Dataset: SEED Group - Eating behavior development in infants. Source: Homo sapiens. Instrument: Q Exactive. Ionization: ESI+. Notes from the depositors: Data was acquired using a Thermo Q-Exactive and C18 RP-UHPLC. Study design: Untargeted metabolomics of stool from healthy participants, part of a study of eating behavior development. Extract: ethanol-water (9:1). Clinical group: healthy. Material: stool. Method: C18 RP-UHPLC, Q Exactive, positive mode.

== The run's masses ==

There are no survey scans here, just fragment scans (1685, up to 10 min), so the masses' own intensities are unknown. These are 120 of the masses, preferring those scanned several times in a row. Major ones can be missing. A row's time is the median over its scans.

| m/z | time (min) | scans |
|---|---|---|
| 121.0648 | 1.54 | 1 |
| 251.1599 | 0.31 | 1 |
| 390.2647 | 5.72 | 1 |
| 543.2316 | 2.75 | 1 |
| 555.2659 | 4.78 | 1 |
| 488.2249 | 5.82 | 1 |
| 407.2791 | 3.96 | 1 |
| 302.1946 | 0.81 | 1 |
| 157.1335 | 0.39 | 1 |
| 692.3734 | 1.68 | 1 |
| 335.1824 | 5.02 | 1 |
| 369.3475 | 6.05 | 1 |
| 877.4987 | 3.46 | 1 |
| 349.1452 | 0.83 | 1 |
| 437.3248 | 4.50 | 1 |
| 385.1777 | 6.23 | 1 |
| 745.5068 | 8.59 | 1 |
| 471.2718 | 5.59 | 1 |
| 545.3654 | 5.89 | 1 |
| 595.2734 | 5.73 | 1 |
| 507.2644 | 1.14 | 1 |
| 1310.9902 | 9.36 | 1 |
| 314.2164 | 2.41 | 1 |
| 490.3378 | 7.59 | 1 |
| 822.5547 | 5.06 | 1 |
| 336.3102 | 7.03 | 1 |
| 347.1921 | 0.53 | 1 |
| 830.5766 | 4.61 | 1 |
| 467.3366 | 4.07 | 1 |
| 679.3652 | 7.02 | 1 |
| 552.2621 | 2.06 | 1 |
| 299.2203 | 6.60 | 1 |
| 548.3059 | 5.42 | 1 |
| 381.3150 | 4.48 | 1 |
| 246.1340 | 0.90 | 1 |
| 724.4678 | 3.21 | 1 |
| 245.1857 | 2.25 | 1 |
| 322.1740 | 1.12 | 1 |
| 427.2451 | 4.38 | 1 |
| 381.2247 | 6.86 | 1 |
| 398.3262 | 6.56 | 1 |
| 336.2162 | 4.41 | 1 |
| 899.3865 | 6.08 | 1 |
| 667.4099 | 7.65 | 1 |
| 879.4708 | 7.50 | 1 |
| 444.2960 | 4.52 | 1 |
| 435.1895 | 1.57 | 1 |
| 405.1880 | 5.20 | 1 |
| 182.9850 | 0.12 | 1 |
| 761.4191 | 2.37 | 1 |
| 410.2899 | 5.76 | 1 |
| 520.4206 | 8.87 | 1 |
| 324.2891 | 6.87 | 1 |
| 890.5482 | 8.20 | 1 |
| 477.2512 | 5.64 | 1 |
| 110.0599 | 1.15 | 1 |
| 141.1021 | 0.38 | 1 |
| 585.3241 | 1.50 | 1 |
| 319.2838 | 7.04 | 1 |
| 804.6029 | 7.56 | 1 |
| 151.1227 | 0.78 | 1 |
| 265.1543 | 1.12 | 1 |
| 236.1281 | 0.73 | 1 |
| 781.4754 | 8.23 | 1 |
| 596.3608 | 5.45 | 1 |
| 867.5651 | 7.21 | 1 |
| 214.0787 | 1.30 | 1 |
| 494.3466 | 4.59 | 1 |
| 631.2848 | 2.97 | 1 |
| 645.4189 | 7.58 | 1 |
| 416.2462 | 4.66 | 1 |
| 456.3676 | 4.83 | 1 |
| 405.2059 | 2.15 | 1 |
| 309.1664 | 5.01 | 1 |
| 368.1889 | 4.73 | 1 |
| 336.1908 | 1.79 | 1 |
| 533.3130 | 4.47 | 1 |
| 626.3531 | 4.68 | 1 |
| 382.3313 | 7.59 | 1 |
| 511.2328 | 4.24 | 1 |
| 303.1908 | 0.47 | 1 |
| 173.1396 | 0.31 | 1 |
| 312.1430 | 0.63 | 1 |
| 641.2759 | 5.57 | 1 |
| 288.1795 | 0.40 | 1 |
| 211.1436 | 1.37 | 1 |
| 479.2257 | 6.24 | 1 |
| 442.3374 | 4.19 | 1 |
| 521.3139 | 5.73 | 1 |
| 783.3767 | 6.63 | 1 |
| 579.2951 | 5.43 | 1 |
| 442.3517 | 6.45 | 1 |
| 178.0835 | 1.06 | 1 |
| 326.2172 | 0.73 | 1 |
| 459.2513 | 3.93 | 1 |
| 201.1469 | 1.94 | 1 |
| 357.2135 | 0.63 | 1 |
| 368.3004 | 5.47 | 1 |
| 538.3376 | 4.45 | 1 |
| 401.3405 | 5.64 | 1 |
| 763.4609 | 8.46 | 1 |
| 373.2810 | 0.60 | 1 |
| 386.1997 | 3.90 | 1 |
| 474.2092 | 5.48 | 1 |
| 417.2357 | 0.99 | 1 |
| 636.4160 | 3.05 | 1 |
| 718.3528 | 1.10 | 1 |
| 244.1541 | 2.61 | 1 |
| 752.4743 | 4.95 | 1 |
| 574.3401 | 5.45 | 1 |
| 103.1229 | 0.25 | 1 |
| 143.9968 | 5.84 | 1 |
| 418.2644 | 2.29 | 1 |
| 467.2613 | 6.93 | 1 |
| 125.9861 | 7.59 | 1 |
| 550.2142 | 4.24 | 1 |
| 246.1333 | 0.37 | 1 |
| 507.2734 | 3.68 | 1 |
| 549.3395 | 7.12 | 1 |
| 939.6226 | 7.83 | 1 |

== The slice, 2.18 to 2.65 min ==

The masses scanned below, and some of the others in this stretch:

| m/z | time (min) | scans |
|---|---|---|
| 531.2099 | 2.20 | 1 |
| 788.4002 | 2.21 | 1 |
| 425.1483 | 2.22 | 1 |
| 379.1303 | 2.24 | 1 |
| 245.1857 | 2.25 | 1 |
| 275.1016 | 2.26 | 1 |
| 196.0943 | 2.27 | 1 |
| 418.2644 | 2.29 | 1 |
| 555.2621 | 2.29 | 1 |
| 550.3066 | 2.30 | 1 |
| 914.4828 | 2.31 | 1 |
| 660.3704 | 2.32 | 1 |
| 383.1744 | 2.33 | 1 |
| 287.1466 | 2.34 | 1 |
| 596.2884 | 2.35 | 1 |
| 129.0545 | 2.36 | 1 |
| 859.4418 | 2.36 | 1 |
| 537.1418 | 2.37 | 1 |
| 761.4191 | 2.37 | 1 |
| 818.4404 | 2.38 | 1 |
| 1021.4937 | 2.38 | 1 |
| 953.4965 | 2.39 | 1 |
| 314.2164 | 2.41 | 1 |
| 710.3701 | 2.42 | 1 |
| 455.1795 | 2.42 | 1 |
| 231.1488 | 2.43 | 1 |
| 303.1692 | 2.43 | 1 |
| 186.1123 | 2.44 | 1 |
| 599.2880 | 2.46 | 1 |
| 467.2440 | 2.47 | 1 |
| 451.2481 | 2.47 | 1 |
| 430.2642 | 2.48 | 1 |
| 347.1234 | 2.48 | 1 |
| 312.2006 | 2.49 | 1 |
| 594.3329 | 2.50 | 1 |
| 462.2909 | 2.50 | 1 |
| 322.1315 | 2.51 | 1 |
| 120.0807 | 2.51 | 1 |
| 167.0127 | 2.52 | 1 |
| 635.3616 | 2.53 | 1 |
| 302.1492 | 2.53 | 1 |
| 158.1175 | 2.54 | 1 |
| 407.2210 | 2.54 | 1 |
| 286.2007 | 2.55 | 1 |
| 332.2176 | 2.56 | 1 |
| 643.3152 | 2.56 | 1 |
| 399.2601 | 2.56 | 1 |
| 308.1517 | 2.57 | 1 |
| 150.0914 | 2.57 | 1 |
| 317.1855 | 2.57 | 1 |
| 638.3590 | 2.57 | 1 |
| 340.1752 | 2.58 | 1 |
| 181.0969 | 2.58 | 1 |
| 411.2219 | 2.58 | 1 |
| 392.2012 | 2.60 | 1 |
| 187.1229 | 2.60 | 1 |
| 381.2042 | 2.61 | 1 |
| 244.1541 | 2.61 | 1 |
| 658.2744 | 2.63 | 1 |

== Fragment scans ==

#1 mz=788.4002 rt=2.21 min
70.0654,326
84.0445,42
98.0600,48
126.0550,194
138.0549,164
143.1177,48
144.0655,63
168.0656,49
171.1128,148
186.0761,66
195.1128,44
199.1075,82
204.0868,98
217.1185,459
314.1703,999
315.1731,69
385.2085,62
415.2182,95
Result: Ion formula probably C46H54N5O7+.
Fragment ions:
  385.2085 = C17H29N4O6+
  314.1703 = C14H24N3O5+
  217.1185 = C9H17N2O4+
  204.0868 = C8H14NO5+
  199.1075 = C9H15N2O3+
  195.1128 = C10H15N2O2+
  186.0761 = C8H12NO4+
  171.1128 = C8H15N2O2+
  168.0656 = C8H10NO3+
  144.0655 = C6H10NO3+
  143.1177 = C7H15N2O+
  138.0549 = C7H8NO2+
  126.0550 = C6H8NO2+
  98.0600 = C5H8NO+
  84.0445 = C4H6NO+
  70.0654 = C4H8N+

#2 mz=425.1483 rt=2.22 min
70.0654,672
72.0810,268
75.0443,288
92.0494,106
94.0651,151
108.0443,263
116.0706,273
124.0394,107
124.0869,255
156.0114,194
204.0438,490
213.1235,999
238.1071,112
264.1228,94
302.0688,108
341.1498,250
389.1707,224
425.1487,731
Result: Ion C18H25N4O6S+, likely [M+H]+ of C18H24N4O6S; structure open.
Fragment ions:
  425.1487 = C18H25N4O6S+ (precursor)
  302.0688 = C12H16NO6S+
  264.1228 = C14H18NO4+
  238.1071 = C12H16NO4+
  213.1235 = C10H17N2O3+
  156.0114 = C6H6NO2S+
  124.0869 = C6H10N3+
  124.0394 = C6H6NO2+
  116.0706 = C5H10NO2+
  108.0443 = C6H6NO+
  94.0651 = C6H8N+
  92.0494 = C6H6N+
  75.0443 = C3H7O2+
  72.0810 = C4H10N+
  70.0654 = C4H8N+
Ranked candidates for C18H24N4O6S [M+H]+:
  22% Cc1cc(C)nc(NS(=O)(=O)c2ccc(NC3OC(C)C(O)C(O)C3O)cc2)n1 (in silico)
  78% other

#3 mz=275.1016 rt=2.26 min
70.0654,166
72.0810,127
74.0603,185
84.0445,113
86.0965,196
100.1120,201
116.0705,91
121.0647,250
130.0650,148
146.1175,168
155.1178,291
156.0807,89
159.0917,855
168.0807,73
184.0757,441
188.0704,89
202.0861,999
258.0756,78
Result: Tentative formulas, best first: C14H15N2O4+ 0.77. Top candidate: [M+H]+ of C14H14N2O4. If C14H15N2O4+: assigned product ions: 258.0756 C14H12NO4+, 202.0861 C12H12NO2+, 188.0704 C11H10NO2+, 184.0757 C12H10NO+, 168.0807 C12H10N+, 159.0917 C10H11N2+, 156.0807 C11H10N+, 130.0650 C9H8N+, 121.0647 C8H9O+, 116.0705 C5H10NO2+, 84.0445 C4H6NO+, 74.0603 C3H8NO+, 72.0810 C4H10N+, 70.0654 C4H8N+.

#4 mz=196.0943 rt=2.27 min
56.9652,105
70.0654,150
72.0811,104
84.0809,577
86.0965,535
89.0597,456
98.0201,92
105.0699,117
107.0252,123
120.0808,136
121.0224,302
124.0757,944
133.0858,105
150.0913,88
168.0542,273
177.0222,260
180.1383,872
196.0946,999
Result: Ion C8H15NNaO3+, likely [M+Na]+ of C8H15NO3; structure open. This ion alone may not settle the call.
Fragment ions:
  196.0946 = C8H15NNaO3+ (precursor)
  133.0858 = C6H13O3+ (loss of C2H2NNa)
  124.0757 = C7H10NO+
  120.0808 = C8H10N+
  105.0699 = C8H9+
  89.0597 = C4H9O2+
  86.0965 = C5H12N+
  84.0809 = C5H10N+
  72.0811 = C4H10N+
  70.0654 = C4H8N+

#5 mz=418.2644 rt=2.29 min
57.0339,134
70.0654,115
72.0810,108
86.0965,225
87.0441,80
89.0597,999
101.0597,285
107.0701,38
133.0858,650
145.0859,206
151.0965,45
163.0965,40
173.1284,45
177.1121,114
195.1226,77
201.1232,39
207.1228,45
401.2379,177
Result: Composition C17H40NO10+; not identified further.
Fragment ions:
  401.2379 = C17H37O10+ (loss of NH3)
  207.1228 = C9H19O5+
  195.1226 = C8H19O5+
  177.1121 = C8H17O4+
  151.0965 = C6H15O4+
  145.0859 = C7H13O3+
  133.0858 = C6H13O3+
  101.0597 = C5H9O2+
  89.0597 = C4H9O2+
  87.0441 = C4H7O2+
  57.0339 = C3H5O+

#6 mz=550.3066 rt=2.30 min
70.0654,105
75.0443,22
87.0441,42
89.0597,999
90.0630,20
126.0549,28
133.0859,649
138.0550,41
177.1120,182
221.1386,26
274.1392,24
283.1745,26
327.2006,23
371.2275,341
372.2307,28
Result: Ion C22H48NO14+, likely [M+NH4]+ of C22H44O14; structure open. Class: Organooxygen compounds.
Fragment ions:
  371.2275 = C16H35O9+
  177.1120 = C8H17O4+
  133.0859 = C6H13O3+
  89.0597 = C4H9O2+
  87.0441 = C4H7O2+
Ranked candidates for C22H44O14 [M+NH4]+:
  20% OCCOCCOCCOCCOCCOCCOCCOCCOC1OC(CO)C(O)C(O)C1O (in silico)
  80% other

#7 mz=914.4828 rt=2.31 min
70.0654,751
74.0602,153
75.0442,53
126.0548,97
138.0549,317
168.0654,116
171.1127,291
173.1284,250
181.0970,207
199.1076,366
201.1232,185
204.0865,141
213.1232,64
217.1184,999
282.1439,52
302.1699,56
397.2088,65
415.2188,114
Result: Fragments with one fitting formula: 173.1284 C8H17N2O2+, 171.1127 C8H15N2O2+, 168.0654 C8H10NO3+, 138.0549 C7H8NO2+, 126.0548 C6H8NO2+, 75.0442 C3H7O2+, 74.0602 C3H8NO+, 70.0654 C4H8N+.

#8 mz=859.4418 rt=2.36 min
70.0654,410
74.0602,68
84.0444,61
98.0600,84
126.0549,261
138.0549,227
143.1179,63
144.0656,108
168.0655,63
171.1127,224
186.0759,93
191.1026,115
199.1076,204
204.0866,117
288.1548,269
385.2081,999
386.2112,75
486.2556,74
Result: Fragments with one fitting formula: 171.1127 C8H15N2O2+, 168.0655 C8H10NO3+, 144.0656 C6H10NO3+, 143.1179 C7H15N2O+, 138.0549 C7H8NO2+, 126.0549 C6H8NO2+, 98.0600 C5H8NO+, 84.0444 C4H6NO+, 74.0602 C3H8NO+, 70.0654 C4H8N+.

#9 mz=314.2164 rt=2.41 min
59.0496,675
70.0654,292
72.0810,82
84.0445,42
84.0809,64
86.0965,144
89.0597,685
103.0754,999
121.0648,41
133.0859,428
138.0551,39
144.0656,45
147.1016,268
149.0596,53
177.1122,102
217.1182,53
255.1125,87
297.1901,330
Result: Composition C13H32NO7+; not identified further. Class: Organooxygen compounds.
Fragment ions:
  297.1901 = C13H29O7+ (loss of NH3)
  149.0596 = C9H9O2+
  147.1016 = C7H15O3+
  133.0859 = C6H13O3+
  121.0648 = C8H9O+
  103.0754 = C5H11O2+
  89.0597 = C4H9O2+
  59.0496 = C3H7O+

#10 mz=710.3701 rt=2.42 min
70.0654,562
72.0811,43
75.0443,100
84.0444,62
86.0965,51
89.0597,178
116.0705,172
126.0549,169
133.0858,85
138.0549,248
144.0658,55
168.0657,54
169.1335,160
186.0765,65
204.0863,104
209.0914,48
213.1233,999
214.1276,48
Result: Fragments with one fitting formula: 169.1335 C9H17N2O+, 168.0657 C8H10NO3+, 144.0658 C6H10NO3+, 138.0549 C7H8NO2+, 133.0858 C6H13O3+, 126.0549 C6H8NO2+, 116.0705 C5H10NO2+, 89.0597 C4H9O2+, 86.0965 C5H12N+, 84.0444 C4H6NO+, 75.0443 C3H7O2+, 70.0654 C4H8N+. Tentative formulas, best first: C31H56N3O15+ 0.13.

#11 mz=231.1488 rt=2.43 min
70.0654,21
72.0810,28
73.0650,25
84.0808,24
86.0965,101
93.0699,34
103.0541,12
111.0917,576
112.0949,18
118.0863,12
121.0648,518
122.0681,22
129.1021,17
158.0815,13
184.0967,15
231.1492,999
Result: Composition C14H19N2O+; not identified further.
Fragment ions:
  231.1492 = C14H19N2O+ (precursor)
  121.0648 = C8H9O+
  111.0917 = C6H11N2+
  93.0699 = C7H9+
  86.0965 = C5H12N+
  84.0808 = C5H10N+
  73.0650 = C4H9O+
  72.0810 = C4H10N+

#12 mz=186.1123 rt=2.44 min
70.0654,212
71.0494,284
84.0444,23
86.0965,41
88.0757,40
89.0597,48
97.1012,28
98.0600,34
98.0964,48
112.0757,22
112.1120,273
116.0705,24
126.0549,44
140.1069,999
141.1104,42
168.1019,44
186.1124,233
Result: Composition C9H16NO3+; not identified further.
Fragment ions:
  186.1124 = C9H16NO3+ (precursor)
  168.1019 = C9H14NO2+ (loss of H2O)
  140.1069 = C8H14NO+ (loss of CH2O2)
  126.0549 = C6H8NO2+ (loss of C3H8O)
  112.1120 = C7H14N+ (loss of C2H2O3)
  98.0964 = C6H12N+ (loss of C3H4O3)
  89.0597 = C4H9O2+ (loss of C5H7NO)
  86.0965 = C5H12N+
  71.0494 = C4H7O+
  70.0654 = C4H8N+

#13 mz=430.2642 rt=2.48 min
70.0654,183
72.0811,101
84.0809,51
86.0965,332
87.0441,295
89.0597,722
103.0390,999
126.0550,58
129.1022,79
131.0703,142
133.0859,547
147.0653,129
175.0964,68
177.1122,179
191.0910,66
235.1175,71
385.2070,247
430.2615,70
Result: Composition C18H40NO10+; not identified further. Class: Carboxylic acids and derivatives.
Fragment ions:
  430.2615 = C18H40NO10+ (precursor)
  385.2070 = C16H33O10+ (loss of C2H7N)
  235.1175 = C10H19O6+
  191.0910 = C8H15O5+
  177.1122 = C8H17O4+
  175.0964 = C8H15O4+
  147.0653 = C6H11O4+
  133.0859 = C6H13O3+
  131.0703 = C6H11O3+
  103.0390 = C4H7O3+
  89.0597 = C4H9O2+
  87.0441 = C4H7O2+

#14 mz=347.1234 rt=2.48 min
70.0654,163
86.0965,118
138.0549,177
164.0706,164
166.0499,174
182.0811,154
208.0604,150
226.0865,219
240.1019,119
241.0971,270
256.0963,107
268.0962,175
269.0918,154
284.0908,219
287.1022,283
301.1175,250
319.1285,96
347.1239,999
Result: Ion C17H19N2O6+, likely [M+H]+ of C17H18N2O6; structure open.
Fragment ions:
  347.1239 = C17H19N2O6+ (precursor)
  319.1285 = C16H19N2O5+ (loss of CO)
  301.1175 = C16H17N2O4+ (loss of CH2O2)
  287.1022 = C15H15N2O4+ (loss of C2H4O2)
  284.0908 = C16H14NO4+ (loss of CH5NO2)
  269.0918 = C15H13N2O3+ (loss of C2H6O3)
  268.0962 = C16H14NO3+ (loss of CH5NO3)
  256.0963 = C15H14NO3+ (loss of C2H5NO3)
  241.0971 = C14H13N2O2+
  240.1019 = C15H14NO2+
  226.0865 = C14H12NO2+
  208.0604 = C10H10NO4+
  182.0811 = C9H12NO3+
  166.0499 = C8H8NO3+
  164.0706 = C9H10NO2+
  138.0549 = C7H8NO2+
  86.0965 = C5H12N+
  70.0654 = C4H8N+

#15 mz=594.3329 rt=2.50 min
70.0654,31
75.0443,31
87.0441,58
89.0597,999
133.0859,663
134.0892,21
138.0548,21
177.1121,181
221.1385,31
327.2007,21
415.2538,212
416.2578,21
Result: Ion C24H52NO15+, likely [M+NH4]+ of C24H48O15; structure open. Class: Organooxygen compounds.
Fragment ions:
  415.2538 = C18H39O10+
  177.1121 = C8H17O4+
  133.0859 = C6H13O3+
  89.0597 = C4H9O2+
  87.0441 = C4H7O2+
Ranked candidates for C24H48O15 [M+NH4]+:
  21% OCCOCCOCCOCCOCCOCCOCCOCCOCCOC1OC(CO)C(O)C(O)C1O (in silico)
  79% other

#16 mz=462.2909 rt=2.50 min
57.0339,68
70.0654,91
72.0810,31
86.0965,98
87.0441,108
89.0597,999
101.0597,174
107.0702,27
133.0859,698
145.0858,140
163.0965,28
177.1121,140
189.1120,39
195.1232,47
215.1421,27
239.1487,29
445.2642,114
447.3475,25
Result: Composition C19H44NO11+; not identified further. Class: Glycerolipids.
Fragment ions:
  445.2642 = C19H41O11+ (loss of NH3)
  195.1232 = C8H19O5+
  177.1121 = C8H17O4+
  145.0858 = C7H13O3+
  133.0859 = C6H13O3+
  101.0597 = C5H9O2+
  89.0597 = C4H9O2+
  87.0441 = C4H7O2+
  57.0339 = C3H5O+

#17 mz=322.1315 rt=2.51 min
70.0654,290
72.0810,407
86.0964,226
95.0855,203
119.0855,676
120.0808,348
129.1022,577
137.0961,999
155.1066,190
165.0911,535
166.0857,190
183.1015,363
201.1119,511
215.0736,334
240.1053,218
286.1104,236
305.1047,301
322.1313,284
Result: Ion C13H24NO6S+, likely [M+H]+ of C13H23NO6S; structure open. Class: Carboxylic acids and derivatives.
Fragment ions:
  322.1313 = C13H24NO6S+ (precursor)
  305.1047 = C13H21O6S+ (loss of NH3)
  286.1104 = C13H20NO4S+ (loss of 2 H2O)
  240.1053 = C12H18NO2S+
  215.0736 = C10H15O3S+
  201.1119 = C10H17O4+
  183.1015 = C10H15O3+
  166.0857 = C9H12NO2+
  165.0911 = C10H13O2+
  155.1066 = C9H15O2+
  137.0961 = C9H13O+
  120.0808 = C8H10N+
  119.0855 = C9H11+
  95.0855 = C7H11+
  86.0964 = C5H12N+
  72.0810 = C4H10N+
  70.0654 = C4H8N+
Ranked candidates for C13H23NO6S [M+H]+:
  13% NC(CSC(CCCCCCC(=O)O)CC(=O)O)C(=O)O (in silico)
  87% other

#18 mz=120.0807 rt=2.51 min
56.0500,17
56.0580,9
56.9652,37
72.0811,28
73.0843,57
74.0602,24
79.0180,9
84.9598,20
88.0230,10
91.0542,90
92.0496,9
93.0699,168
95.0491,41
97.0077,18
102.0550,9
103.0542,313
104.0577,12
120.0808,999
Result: Composition C8H10N+; not identified further.
Fragment ions:
  120.0808 = C8H10N+ (precursor)
  103.0542 = C8H7+ (loss of NH3)
  93.0699 = C7H9+ (loss of HCN)
  91.0542 = C7H7+ (loss of CH3N)
  56.0500 = C3H6N+ (loss of C5H4)

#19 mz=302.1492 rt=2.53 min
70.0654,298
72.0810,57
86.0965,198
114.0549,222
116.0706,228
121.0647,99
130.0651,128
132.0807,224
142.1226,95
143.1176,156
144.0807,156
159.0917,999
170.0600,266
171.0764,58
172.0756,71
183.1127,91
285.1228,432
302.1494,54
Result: trp-pro, NC(Cc1c[nH]c2ccccc12)C(=O)N1CCCC1C(=O)O or a close isomer (C16H19N3O3, [M+H]+). Class: Carboxylic acids and derivatives.
Fragment ions:
  302.1494 = C16H20N3O3+ (precursor)
  285.1228 = C16H17N2O3+ (loss of NH3)
  183.1127 = C9H15N2O2+
  172.0756 = C11H10NO+
  171.0764 = C7H11N2O3+
  170.0600 = C11H8NO+
  159.0917 = C10H11N2+
  144.0807 = C10H10N+
  143.1176 = C7H15N2O+
  142.1226 = C8H16NO+
  132.0807 = C9H10N+
  130.0651 = C9H8N+
  121.0647 = C8H9O+
  116.0706 = C5H10NO2+
  114.0549 = C5H8NO2+
  86.0965 = C5H12N+
  72.0810 = C4H10N+
  70.0654 = C4H8N+

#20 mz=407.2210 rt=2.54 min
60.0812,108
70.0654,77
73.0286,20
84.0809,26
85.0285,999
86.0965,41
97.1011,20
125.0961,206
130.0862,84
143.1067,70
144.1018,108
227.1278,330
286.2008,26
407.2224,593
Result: Ion C18H35N2O6S+, likely [M+H]+ of C18H34N2O6S; structure open.
Fragment ions:
  407.2224 = C18H35N2O6S+ (precursor)
  227.1278 = C12H19O4+
  144.1018 = C7H14NO2+
  143.1067 = C8H15O2+
  130.0862 = C6H12NO2+
  125.0961 = C8H13O+
  86.0965 = C5H12N+
  85.0285 = C4H5O2+
  70.0654 = C4H8N+
  60.0812 = C3H10N+
Ranked candidates for C18H34N2O6S [M+H]+:
  19% CCCCCC(CC(=O)OC(CC(=O)[O-])C[N+](C)(C)C)SCC(N)C(=O)O (in silico)
  81% other

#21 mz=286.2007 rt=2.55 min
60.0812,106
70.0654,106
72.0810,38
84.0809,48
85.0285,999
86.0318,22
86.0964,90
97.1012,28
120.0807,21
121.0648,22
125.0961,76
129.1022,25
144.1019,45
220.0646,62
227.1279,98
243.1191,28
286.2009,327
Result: [M+H]+ of CAR 8:1, C15H27NO4 (rule-based lipid annotation).
Fragment ions:
  286.2009 = C15H28NO4+ (precursor)
  227.1279 = C12H19O4+ (loss of C3H9N)
  144.1019 = C7H14NO2+
  125.0961 = C8H13O+
  86.0964 = C5H12N+
  85.0285 = C4H5O2+
  84.0809 = C5H10N+
  70.0654 = C4H8N+
  60.0812 = C3H10N+

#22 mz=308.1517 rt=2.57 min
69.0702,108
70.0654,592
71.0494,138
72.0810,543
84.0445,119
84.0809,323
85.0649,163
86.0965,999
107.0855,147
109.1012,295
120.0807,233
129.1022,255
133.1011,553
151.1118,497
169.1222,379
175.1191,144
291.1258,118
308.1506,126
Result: Ion C13H26NO5S+, likely [M+H]+ of C13H25NO5S; structure open. This scan alone may not settle the call.
Fragment ions:
  308.1506 = C13H26NO5S+ (precursor)
  291.1258 = C13H23O5S+ (loss of NH3)
  169.1222 = C10H17O2+
  151.1118 = C10H15O+
  133.1011 = C10H13+
  120.0807 = C8H10N+
  109.1012 = C8H13+
  107.0855 = C8H11+
  86.0965 = C5H12N+
  85.0649 = C5H9O+
  84.0809 = C5H10N+
  84.0445 = C4H6NO+
  72.0810 = C4H10N+
  71.0494 = C4H7O+
  70.0654 = C4H8N+
  69.0702 = C5H9+

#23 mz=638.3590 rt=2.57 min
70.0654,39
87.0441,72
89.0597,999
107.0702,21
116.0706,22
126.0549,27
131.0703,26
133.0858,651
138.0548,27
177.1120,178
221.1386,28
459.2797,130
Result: Ion C26H56NO16+, likely [M+NH4]+ of C26H52O16; structure open. Class: Organooxygen compounds.
Fragment ions:
  459.2797 = C20H43O11+
  177.1120 = C8H17O4+
  133.0858 = C6H13O3+
  89.0597 = C4H9O2+
  87.0441 = C4H7O2+
Ranked candidates for C26H52O16 [M+NH4]+:
  18% OCCOCCOCCOCCOCCOCCOCCOCCOCCOCCOC1OC(CO)C(O)C(O)C1O (in silico)
  4% OCCOCCOCCOCCOCCOCCOCCOCCOCCOCCOCC1OC(O)C(O)C(O)C1O
  78% other

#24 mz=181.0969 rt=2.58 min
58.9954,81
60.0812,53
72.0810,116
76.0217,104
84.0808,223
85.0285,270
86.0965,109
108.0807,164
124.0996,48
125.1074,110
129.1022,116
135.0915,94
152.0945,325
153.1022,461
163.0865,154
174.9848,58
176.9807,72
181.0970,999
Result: Composition C9H13N2O2+; not identified further.
Fragment ions:
  181.0970 = C9H13N2O2+ (precursor)
  163.0865 = C9H11N2O+ (loss of H2O)
  153.1022 = C8H13N2O+ (loss of CO)
  152.0945 = C8H12N2O+•
  135.0915 = C8H11N2+ (loss of CH2O2)
  125.1074 = C7H13N2+ (loss of C2O2)
  108.0807 = C7H10N+ (loss of C2H3NO2)
  85.0285 = C4H5O2+ (loss of C5H8N2)
  84.0808 = C5H10N+ (loss of C4H3NO2)
  72.0810 = C4H10N+
  60.0812 = C3H10N+

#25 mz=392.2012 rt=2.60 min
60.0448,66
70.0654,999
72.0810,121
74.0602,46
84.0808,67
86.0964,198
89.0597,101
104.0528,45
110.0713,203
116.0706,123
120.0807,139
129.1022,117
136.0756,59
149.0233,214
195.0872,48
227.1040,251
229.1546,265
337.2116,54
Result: Fragments with one fitting formula: 136.0756 C8H10NO+, 129.1022 C6H13N2O+, 120.0807 C8H10N+, 116.0706 C5H10NO2+, 110.0713 C5H8N3+, 89.0597 C4H9O2+, 86.0964 C5H12N+, 84.0808 C5H10N+, 72.0810 C4H10N+, 70.0654 C4H8N+, 60.0448 C2H6NO+.

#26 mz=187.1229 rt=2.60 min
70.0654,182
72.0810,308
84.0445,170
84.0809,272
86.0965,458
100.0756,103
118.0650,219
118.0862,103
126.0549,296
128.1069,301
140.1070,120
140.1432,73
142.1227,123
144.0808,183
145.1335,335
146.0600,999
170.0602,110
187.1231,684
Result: Ion formula probably C12H15N2+. Some main peaks are unassigned, so the spectrum may be mixed.

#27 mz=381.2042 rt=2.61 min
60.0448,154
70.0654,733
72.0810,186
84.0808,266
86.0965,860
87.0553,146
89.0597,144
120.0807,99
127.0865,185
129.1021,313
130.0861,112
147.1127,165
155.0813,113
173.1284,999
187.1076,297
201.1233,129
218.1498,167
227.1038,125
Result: Fragments with one fitting formula: 173.1284 C8H17N2O2+, 155.0813 C7H11N2O2+, 147.1127 C6H15N2O2+, 130.0861 C6H12NO2+, 129.1021 C6H13N2O+, 127.0865 C6H11N2O+, 120.0807 C8H10N+, 89.0597 C4H9O2+, 87.0553 C3H7N2O+, 86.0965 C5H12N+, 84.0808 C5H10N+, 72.0810 C4H10N+, 70.0654 C4H8N+, 60.0448 C2H6NO+.

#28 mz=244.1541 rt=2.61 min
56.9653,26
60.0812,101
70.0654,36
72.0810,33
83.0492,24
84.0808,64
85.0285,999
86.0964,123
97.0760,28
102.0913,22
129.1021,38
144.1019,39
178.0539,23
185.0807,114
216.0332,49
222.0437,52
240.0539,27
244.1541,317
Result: acylcarnitine; CAR 5:1; C12H21NO4; [M+H]+.
Fragment ions:
  244.1541 = C12H22NO4+ (precursor)
  185.0807 = C9H13O4+ (loss of C3H9N)
  86.0964 = C5H12N+
  85.0285 = C4H5O2+
  84.0808 = C5H10N+
  60.0812 = C3H10N+

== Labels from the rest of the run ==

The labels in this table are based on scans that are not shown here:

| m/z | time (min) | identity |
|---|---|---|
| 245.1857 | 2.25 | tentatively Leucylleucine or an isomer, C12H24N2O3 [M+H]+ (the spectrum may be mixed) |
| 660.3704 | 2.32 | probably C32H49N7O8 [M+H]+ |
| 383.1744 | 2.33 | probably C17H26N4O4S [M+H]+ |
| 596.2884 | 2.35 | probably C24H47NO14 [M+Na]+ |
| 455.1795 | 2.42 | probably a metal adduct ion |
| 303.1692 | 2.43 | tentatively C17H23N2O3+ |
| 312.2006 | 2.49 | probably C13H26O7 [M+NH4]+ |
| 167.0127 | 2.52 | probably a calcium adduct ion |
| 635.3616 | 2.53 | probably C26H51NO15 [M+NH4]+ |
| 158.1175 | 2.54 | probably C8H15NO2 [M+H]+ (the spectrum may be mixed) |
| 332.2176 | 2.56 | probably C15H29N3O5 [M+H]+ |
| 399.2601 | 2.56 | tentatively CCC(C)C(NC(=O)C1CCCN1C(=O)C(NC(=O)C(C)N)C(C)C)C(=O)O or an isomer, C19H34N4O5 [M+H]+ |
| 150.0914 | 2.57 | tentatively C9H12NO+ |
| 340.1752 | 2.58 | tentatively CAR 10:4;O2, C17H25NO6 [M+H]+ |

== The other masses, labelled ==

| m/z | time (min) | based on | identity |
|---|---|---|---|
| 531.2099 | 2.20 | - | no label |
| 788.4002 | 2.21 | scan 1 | tentatively C46H54N5O7+ |
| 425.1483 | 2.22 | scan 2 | probably C18H24N4O6S [M+H]+ |
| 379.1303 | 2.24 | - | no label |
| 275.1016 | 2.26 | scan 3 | no label |
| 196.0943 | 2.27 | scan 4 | probably C8H15NO3 [M+Na]+ |
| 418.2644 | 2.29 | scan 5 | C17H40NO10+ |
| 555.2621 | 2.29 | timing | probably [M+Na]+ of the molecule that gives 550.3066 (C22H44O14) |
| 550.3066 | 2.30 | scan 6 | probably C22H44O14 [M+NH4]+ |
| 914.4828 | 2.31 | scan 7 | no label |
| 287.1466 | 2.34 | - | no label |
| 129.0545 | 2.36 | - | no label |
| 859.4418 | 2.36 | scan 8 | no label |
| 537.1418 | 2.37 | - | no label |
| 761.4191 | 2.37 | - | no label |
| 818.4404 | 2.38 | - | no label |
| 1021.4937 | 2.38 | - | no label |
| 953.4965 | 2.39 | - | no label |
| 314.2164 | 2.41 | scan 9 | C13H32NO7+ |
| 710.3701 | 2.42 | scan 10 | no label |
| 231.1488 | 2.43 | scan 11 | C14H19N2O+ |
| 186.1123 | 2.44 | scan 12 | C9H16NO3+ |
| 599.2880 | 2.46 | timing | probably [M+Na]+ of the molecule that gives 594.3329 (C24H48O15) |
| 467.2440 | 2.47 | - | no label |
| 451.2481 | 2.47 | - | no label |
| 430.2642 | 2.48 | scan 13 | C18H40NO10+ |
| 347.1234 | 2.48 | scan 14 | probably C17H18N2O6 [M+H]+ |
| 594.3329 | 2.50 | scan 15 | probably C24H48O15 [M+NH4]+ |
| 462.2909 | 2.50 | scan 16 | C19H44NO11+ |
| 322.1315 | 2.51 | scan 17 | probably C13H23NO6S [M+H]+ |
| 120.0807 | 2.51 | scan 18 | C8H10N+ |
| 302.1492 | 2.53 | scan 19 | trp-pro or an isomer, C16H19N3O3 [M+H]+ |
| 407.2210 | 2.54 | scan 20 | probably C18H34N2O6S [M+H]+ |
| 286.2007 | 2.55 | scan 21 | CAR 8:1, C15H27NO4 [M+H]+ |
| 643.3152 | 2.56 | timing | probably [M+Na]+ of the molecule that gives 638.3590 (C26H52O16) |
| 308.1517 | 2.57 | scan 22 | probably C13H25NO5S [M+H]+ |
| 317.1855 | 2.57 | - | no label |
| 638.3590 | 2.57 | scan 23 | probably C26H52O16 [M+NH4]+ |
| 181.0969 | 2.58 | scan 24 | C9H13N2O2+ |
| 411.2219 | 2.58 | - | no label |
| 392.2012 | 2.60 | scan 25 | no label |
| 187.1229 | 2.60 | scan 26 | tentatively C12H15N2+ (the spectrum may be mixed) |
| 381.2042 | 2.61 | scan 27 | no label |
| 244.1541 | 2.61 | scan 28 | CAR 5:1, C12H21NO4 [M+H]+ |
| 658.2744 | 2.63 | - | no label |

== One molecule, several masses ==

- At 2.30 min, 2 masses probably come from one molecule, C22H44O14: 550.3066 [M+NH4]+ and 555.2621 [M+Na]+.
- At 2.50 min, 2 masses probably come from one molecule, C24H48O15: 594.3329 [M+NH4]+ and 599.2880 [M+Na]+.
- At 2.57 min, 2 masses probably come from one molecule, C26H52O16: 638.3590 [M+NH4]+ and 643.3152 [M+Na]+.